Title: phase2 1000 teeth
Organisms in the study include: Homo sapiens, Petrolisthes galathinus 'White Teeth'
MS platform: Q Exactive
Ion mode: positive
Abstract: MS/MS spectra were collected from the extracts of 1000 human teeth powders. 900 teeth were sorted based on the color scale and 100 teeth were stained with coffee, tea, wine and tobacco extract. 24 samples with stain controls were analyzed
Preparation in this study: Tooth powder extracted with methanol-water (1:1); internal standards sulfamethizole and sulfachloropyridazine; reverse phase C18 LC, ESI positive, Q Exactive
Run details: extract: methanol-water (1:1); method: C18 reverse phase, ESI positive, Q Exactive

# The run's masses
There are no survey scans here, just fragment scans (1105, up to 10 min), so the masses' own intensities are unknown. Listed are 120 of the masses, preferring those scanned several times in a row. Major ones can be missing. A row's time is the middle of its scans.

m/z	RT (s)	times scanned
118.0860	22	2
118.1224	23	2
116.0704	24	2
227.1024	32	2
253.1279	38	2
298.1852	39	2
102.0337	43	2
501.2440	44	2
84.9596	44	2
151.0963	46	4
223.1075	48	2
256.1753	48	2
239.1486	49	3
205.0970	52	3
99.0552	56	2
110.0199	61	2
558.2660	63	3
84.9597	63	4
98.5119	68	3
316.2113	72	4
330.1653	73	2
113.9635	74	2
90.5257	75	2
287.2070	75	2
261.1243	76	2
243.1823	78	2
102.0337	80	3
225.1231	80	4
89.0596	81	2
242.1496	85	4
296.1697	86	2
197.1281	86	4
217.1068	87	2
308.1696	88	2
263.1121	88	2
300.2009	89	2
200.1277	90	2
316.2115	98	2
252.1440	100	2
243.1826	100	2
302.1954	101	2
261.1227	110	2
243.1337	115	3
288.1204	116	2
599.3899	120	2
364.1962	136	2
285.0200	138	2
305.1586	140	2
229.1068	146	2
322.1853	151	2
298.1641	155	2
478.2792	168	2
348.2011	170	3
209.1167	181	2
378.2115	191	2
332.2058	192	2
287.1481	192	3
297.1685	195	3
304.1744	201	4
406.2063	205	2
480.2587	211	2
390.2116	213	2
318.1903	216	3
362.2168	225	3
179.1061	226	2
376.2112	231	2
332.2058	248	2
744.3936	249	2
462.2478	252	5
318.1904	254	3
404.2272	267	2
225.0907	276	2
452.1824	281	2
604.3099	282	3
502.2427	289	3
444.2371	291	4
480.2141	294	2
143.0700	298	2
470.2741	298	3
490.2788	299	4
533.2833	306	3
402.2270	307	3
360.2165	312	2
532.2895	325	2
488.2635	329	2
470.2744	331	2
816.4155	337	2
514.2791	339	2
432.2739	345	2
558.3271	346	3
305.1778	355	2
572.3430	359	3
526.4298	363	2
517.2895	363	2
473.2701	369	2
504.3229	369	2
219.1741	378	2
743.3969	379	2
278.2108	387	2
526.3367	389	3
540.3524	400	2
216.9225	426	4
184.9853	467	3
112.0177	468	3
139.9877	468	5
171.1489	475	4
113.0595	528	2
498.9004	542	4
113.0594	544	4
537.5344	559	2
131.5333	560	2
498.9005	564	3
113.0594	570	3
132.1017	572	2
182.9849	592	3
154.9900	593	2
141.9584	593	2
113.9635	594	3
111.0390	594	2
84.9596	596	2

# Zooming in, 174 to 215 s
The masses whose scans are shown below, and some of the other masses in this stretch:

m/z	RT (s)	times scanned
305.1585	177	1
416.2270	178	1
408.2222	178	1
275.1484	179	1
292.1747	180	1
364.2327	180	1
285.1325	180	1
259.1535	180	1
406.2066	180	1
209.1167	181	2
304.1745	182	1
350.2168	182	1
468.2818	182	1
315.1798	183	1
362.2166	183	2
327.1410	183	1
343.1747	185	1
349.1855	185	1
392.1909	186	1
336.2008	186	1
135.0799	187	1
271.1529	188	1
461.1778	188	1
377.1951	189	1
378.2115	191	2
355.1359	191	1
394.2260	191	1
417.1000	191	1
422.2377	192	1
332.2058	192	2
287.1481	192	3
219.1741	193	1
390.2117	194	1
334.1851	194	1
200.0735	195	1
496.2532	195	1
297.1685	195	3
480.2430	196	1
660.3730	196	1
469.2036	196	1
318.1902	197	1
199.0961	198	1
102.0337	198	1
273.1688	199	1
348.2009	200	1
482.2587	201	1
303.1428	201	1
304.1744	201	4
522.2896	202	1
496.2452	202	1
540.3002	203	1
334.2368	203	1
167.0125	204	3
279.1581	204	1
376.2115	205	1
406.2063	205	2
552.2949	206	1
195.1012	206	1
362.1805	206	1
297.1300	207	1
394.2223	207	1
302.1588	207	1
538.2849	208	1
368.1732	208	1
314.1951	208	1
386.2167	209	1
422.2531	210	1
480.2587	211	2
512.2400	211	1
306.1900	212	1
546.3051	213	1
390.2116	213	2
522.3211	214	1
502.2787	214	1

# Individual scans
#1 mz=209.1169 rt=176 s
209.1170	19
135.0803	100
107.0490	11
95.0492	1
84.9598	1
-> Assigned product ions: 135.0803 C9H11O+, 107.0490 C7H7O+. The ion is C12H17O3+. (p = 0.99)

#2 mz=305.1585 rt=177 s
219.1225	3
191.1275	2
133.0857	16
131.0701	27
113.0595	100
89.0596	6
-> Fragment formulas: 131.0701 C6H11O3+, 113.0595 C6H9O2+. Tentative composition C14H25O7+. (p = 0.61)

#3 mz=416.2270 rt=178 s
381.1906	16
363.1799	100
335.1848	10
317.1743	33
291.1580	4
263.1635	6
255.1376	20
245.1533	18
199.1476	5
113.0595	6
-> Assigned product ions: 363.1799 C20H27O6+, 317.1743 C19H25O4+. Likely formula C20H30O8 ([M+NH4]+, ion C20H34NO8+). (p = 0.96)

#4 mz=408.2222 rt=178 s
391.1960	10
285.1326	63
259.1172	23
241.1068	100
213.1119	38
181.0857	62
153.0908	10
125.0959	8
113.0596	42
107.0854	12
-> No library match. No confident formula. By mass alone: 113.0596 C6H9O2+, 107.0854 C8H11+.

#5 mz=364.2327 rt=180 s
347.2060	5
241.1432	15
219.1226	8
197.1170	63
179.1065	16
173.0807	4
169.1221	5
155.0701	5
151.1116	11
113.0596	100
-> Fragment formulas: 347.2060 C17H31O7+, 219.1226 C10H19O5+, 197.1170 C11H17O3+, 179.1065 C11H15O2+, 151.1116 C10H15O+, 113.0596 C6H9O2+. Tentative composition C17H34NO7+. (p = 0.51)

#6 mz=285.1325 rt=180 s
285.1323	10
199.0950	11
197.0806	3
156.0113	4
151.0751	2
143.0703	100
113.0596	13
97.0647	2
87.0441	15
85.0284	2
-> The ion at 143.0703 would be the monomer if this is a proton-bound dimer. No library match. Tentative formulas, best first: C14H21O6+, score 0.74. Top candidate: [M+H]+ of C14H20O6. By mass alone: 143.0703 C7H11O3+, 113.0596 C6H9O2+, 87.0441 C4H7O2+.

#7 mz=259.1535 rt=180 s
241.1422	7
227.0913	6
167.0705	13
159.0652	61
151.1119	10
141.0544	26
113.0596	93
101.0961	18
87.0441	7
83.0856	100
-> Fragments: 113.0596 C6H9O2+, 83.0856 C6H11+. Tentative composition C13H23O5+. (p = 0.84).
Possible structures for C13H22O5 [M+H]+ (probability):
  Nodulisporipyrone D, CCCCCC(O)C(O)C1CC(OC)=CC(=O)O1 15%
  diethyl 2-ethyl-2-(4-oxobutan-2-yl)propanedioate, CCOC(=O)C(CC)(C(=O)OCC)C(C)CC=O 3%
  other 82%

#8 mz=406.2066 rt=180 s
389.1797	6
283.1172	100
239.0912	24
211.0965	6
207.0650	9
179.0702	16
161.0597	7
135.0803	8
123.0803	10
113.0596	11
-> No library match. No confident formula. By mass alone: 135.0803 C9H11O+, 113.0596 C6H9O2+.

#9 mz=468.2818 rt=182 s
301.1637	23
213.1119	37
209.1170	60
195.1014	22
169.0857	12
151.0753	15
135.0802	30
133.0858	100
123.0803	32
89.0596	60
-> Likely formula C21H38O10 ([M+NH4]+, ion C21H42NO10+). This scan alone may not settle the call. (p = 0.78)

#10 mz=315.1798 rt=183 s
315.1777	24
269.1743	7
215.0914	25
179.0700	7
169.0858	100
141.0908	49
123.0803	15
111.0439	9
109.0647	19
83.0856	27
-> Assigned product ions: 215.0914 C10H15O5+, 169.0858 C9H13O3+, 141.0908 C8H13O2+, 123.0803 C8H11O+, 109.0647 C7H9O+, 83.0856 C6H11+. Tentative composition C16H27O6+. (p = 0.87)

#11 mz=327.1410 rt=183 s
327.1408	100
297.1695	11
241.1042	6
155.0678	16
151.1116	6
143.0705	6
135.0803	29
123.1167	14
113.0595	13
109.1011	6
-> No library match. No confident formula. By mass alone: 151.1116 C10H15O+, 143.0705 C7H11O3+, 135.0803 C9H11O+, 123.1167 C9H15+, 109.1011 C8H13+.

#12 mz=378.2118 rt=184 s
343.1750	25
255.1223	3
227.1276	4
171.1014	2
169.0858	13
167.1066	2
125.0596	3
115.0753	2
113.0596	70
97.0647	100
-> Likely formula C17H28O8 ([M+NH4]+, ion C17H32NO8+). This scan alone may not settle the call. (p = 0.70)

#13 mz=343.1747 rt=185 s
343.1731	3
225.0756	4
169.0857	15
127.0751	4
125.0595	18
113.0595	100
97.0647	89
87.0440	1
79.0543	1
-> Fragment formulas: 113.0595 C6H9O2+, 97.0647 C6H9O+. Level 4: C17H27O7+.

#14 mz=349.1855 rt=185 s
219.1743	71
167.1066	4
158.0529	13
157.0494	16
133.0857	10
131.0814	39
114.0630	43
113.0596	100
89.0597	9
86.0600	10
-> Tentative composition C17H25N4O4+. This scan alone may not settle the call. (p = 0.59)

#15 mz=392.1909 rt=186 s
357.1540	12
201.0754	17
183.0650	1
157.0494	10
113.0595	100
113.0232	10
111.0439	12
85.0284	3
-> Likely formula C17H26O9 ([M+NH4]+, ion C17H30NO9+). (p = 0.98) Likely class: Carboxylic acids and derivatives.

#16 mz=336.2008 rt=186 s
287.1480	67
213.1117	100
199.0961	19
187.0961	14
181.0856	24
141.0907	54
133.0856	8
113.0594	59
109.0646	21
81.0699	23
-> Peaks explained: 287.1480 C14H23O6+, 181.0856 C10H13O3+, 141.0907 C8H13O2+, 113.0594 C6H9O2+. Tentative composition C15H30NO7+. (p = 0.51)

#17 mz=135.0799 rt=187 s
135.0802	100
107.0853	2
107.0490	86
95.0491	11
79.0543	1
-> Fragments: 107.0490 C7H7O+, 95.0491 C6H7O+. The ion is C9H11O+. (p = 1.00) Likely class: Phenol ethers.

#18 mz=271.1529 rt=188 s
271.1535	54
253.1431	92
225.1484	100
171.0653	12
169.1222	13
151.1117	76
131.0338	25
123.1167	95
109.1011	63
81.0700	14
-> Fragment formulas: 253.1431 C14H21O4+, 225.1484 C13H21O3+, 151.1117 C10H15O+, 131.0338 C5H7O4+, 123.1167 C9H15+, 109.1011 C8H13+. The ion is C14H23O5+. (p = 0.99)

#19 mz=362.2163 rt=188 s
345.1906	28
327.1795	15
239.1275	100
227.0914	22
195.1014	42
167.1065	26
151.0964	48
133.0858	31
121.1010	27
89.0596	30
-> Assigned product ions: 195.1014 C11H15O3+, 151.0964 C6H15O4+, 133.0858 C6H13O3+. Likely formula C17H28O7 ([M+NH4]+, ion C17H32NO7+). (p = 0.85)

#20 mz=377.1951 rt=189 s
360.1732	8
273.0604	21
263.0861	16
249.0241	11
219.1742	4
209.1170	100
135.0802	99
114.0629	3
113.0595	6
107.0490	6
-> Assigned product ions: 209.1170 C12H17O3+, 135.0802 C9H11O+, 107.0490 C7H7O+. [M+H]+ of C21H28O6, probably Bisphenol A bis(2,3-dihydroxypropyl) ether, CC(C)(c1ccc(OCC(O)CO)cc1)c1ccc(OCC(O)CO)cc1. (p = 0.75). Likely class: Benzene and substituted derivatives.
Possible structures for C21H28O6 [M+H]+ (probability):
  Bisphenol A bis(2,3-dihydroxypropyl) ether, CC(C)(c1ccc(OCC(O)CO)cc1)c1ccc(OCC(O)CO)cc1 75%
  other 25%

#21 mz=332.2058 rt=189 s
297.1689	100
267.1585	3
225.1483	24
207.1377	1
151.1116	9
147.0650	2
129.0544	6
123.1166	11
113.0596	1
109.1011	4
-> Fragment formulas: 297.1689 C16H25O5+, 225.1483 C13H21O3+, 151.1116 C10H15O+, 123.1166 C9H15+. The ion is C16H30NO6+. (p = 1.00)

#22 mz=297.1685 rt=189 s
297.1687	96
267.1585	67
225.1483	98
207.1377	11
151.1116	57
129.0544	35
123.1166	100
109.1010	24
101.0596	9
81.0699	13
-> Assigned product ions: 225.1483 C13H21O3+, 123.1166 C9H15+. Tentative composition C16H25O5+. (p = 0.61)

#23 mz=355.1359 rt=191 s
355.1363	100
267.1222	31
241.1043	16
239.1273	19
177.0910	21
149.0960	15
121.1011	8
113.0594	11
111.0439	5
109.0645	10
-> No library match. Tentative formulas, best first: C15H24NaO8+, score 0.28. By mass alone: 149.0960 C10H13O+, 121.1011 C9H13+.

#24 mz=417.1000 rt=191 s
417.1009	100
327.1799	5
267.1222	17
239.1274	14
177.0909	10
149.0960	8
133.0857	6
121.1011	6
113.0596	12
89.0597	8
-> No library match. Tentative formulas, best first: C21H21O7S+, score 0.81; C17H21O12+, score 0.15. Top candidate: [M+H]+ of C21H20O7S. Assuming C21H21O7S+: fragment formulas: 177.0909 C11H13O2+, 113.0596 C6H9O2+, 89.0597 C4H9O2+.

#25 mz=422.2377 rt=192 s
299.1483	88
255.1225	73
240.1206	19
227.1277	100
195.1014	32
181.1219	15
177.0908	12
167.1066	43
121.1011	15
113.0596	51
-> Peaks explained: 227.1277 C12H19O4+, 113.0596 C6H9O2+. Likely formula C19H32O9 ([M+NH4]+, ion C19H36NO9+). (p = 0.96)

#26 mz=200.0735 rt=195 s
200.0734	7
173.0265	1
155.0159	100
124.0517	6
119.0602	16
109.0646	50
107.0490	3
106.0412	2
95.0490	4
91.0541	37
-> Peaks explained: 155.0159 C7H7O2S+, 109.0646 C7H9O+, 91.0541 C7H7+. The ion is C9H14NO2S+. (p = 1.00) Likely class: Benzene and substituted derivatives.

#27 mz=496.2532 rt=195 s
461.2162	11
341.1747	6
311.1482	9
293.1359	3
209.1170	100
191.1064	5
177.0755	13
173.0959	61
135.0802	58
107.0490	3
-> Likely formula C25H34O9 ([M+NH4]+, ion C25H38NO9+). (p = 0.99) Likely class: Benzene and substituted derivatives.

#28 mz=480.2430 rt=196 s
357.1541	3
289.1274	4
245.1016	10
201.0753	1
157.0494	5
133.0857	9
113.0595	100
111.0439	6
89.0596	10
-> Peaks explained: 245.1016 C11H17O6+, 157.0494 C7H9O4+, 133.0857 C6H13O3+, 113.0595 C6H9O2+, 111.0439 C6H7O2+, 89.0596 C4H9O2+. Likely formula C21H34O11 ([M+NH4]+, ion C21H38NO11+). (p = 0.81)

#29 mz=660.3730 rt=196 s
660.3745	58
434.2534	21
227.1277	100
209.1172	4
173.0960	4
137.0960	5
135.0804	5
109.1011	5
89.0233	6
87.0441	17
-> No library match. Tentative formulas, best first: C36H54NO10+, score 0.60. Assuming C36H54NO10+: fragment formulas: 434.2534 C24H36NO6+, 227.1277 C12H19O4+, 87.0441 C4H7O2+.

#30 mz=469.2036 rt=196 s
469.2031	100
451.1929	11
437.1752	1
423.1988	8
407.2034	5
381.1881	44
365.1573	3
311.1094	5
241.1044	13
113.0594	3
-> Fragment formulas: 451.1929 C21H32NaO9+, 381.1881 C18H30NaO7+, 241.1044 C10H18NaO5+. Tentative composition C21H34NaO10+. (p = 0.86)

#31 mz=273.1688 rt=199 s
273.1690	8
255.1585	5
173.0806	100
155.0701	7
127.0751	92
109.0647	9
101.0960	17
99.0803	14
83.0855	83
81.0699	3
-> Peaks explained: 173.0806 C8H13O4+, 127.0751 C7H11O2+, 101.0960 C6H13O+, 83.0855 C6H11+. Likely formula C14H24O5 ([M+H]+, ion C14H25O5+). (p = 0.78).
Possible structures for C14H24O5 [M+H]+ (probability):
  Botryosphaerilactone A, CC1OC(=O)C(C)C1COC1OC(C)C(CO)C1C 20%
  C=CC(=O)OCC(C)(C)C(=O)OC(C)OCC(C)C 9%
  CC(C)(C)OC(=O)C1CCC(C(=O)OCCO)CC1 7%
  other 64%

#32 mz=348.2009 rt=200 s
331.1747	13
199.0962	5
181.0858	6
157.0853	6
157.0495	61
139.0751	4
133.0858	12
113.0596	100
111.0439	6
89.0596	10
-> Fragments: 331.1747 C16H27O7+, 157.0495 C7H9O4+, 113.0596 C6H9O2+. Likely formula C16H26O7 ([M+NH4]+, ion C16H30NO7+). (p = 0.95)

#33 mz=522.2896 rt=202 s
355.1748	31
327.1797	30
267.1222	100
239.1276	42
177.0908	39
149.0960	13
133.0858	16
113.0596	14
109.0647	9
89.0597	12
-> Fragments: 327.1797 C17H27O6+, 267.1222 C14H19O5+, 239.1276 C13H19O4+, 177.0908 C11H13O2+. Likely formula C24H40O11 ([M+NH4]+, ion C24H44NO11+). (p = 0.85)

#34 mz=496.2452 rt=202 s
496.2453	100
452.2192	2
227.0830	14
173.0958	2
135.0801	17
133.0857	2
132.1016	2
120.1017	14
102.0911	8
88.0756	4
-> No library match. Tentative formulas, best first: C25H39NO7P+, score 0.58. Assuming C25H39NO7P+: assigned ions: 227.0830 C11H16O3P+, 135.0801 C9H11O+.

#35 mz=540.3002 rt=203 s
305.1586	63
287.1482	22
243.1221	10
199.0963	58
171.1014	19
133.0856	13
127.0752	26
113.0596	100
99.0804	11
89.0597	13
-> Fragments: 305.1586 C14H25O7+, 113.0596 C6H9O2+. Tentative composition C24H46NO12+. (p = 0.71)

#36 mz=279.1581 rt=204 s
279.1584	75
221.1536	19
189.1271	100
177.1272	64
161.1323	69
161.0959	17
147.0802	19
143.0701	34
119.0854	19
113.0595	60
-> Fragment formulas: 189.1271 C13H17O+, 177.1272 C12H17O+, 161.1323 C12H17+. The ion is C16H23O4+. (p = 0.99)

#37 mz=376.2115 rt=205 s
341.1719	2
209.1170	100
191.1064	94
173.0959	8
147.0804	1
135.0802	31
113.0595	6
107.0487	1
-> Fragments: 209.1170 C12H17O3+, 191.1064 C12H15O2+, 173.0959 C12H13O+, 135.0802 C9H11O+, 113.0595 C6H9O2+. The ion is C21H30NO5+. (p = 1.00) Likely class: Benzene and substituted derivatives.

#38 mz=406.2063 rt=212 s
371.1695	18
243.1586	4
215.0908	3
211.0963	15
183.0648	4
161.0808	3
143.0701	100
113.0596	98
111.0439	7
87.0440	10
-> Assigned product ions: 371.1695 C18H27O8+, 211.0963 C11H15O4+, 143.0701 C7H11O3+, 113.0596 C6H9O2+, 111.0439 C6H7O2+, 87.0440 C4H7O2+. Likely formula C18H28O9 ([M+NH4]+, ion C18H32NO9+). (p = 0.94)

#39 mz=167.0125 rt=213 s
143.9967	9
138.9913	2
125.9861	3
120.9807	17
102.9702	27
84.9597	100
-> Likely inorganic or metal-containing ion. (p = 0.80)

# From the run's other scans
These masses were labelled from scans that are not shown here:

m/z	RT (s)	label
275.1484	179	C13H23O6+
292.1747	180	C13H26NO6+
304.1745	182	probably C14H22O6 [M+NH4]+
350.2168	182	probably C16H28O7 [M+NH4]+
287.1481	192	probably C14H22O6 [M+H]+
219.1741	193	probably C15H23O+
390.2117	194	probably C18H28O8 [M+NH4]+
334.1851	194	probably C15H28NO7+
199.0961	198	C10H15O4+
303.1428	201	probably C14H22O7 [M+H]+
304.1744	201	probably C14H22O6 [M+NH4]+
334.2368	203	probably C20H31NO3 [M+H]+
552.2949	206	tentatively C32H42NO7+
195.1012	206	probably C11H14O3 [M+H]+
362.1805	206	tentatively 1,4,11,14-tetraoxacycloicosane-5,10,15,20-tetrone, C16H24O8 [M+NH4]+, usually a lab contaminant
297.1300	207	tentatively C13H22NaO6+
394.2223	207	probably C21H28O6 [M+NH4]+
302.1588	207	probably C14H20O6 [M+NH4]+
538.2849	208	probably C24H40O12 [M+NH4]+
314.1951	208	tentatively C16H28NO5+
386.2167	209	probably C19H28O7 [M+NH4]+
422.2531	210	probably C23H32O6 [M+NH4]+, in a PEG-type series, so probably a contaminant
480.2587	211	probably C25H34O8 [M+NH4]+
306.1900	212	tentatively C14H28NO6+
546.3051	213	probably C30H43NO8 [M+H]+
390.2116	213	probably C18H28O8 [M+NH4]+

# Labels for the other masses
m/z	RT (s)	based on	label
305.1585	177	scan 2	tentatively C14H25O7+
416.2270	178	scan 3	probably C20H30O8 [M+NH4]+
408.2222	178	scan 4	unknown
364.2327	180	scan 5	tentatively C17H34NO7+
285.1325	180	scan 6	unknown
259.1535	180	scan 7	tentatively C13H23O5+
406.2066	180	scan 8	unknown
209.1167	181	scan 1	C12H17O3+
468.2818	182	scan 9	probably C21H38O10 [M+NH4]+
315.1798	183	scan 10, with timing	probably [M+H-H2O]+ of the molecule that gives 350.2168 (C16H28O7)
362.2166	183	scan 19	probably C17H28O7 [M+NH4]+
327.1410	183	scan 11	unknown
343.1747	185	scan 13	C17H27O7+
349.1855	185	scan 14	tentatively C17H25N4O4+
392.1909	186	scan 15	probably C17H26O9 [M+NH4]+
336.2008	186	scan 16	tentatively C15H30NO7+
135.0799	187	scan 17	C9H11O+
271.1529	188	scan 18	C14H23O5+
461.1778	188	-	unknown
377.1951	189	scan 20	likely Bisphenol A bis(2,3-dihydroxypropyl) ether, C21H28O6 [M+H]+, usually a lab contaminant
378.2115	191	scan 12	probably C17H28O8 [M+NH4]+
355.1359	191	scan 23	unknown
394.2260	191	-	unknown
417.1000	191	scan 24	unknown
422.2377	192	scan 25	probably C19H32O9 [M+NH4]+
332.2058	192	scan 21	C16H30NO6+
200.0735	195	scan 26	C9H14NO2S+
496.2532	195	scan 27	probably C25H34O9 [M+NH4]+
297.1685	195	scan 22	tentatively C16H25O5+
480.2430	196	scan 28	probably C21H34O11 [M+NH4]+
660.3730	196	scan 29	unknown
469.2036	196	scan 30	tentatively C21H34NaO10+
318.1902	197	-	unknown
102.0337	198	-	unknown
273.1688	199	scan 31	probably C14H24O5 [M+H]+
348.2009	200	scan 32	probably C16H26O7 [M+NH4]+
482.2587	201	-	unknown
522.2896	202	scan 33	probably C24H40O11 [M+NH4]+
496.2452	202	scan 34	unknown
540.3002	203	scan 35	tentatively C24H46NO12+
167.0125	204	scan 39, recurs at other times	probably an inorganic or metal-containing ion (perhaps background, or a peak's tail)
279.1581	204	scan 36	C16H23O4+
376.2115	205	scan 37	C21H30NO5+
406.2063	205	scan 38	probably C18H28O9 [M+NH4]+
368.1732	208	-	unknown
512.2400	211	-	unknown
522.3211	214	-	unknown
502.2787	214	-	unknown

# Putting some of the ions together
- At 182 s, 2 masses probably come from one molecule, C16H28O7: 350.2168 [M+NH4]+ and 315.1798 [M+H-H2O]+.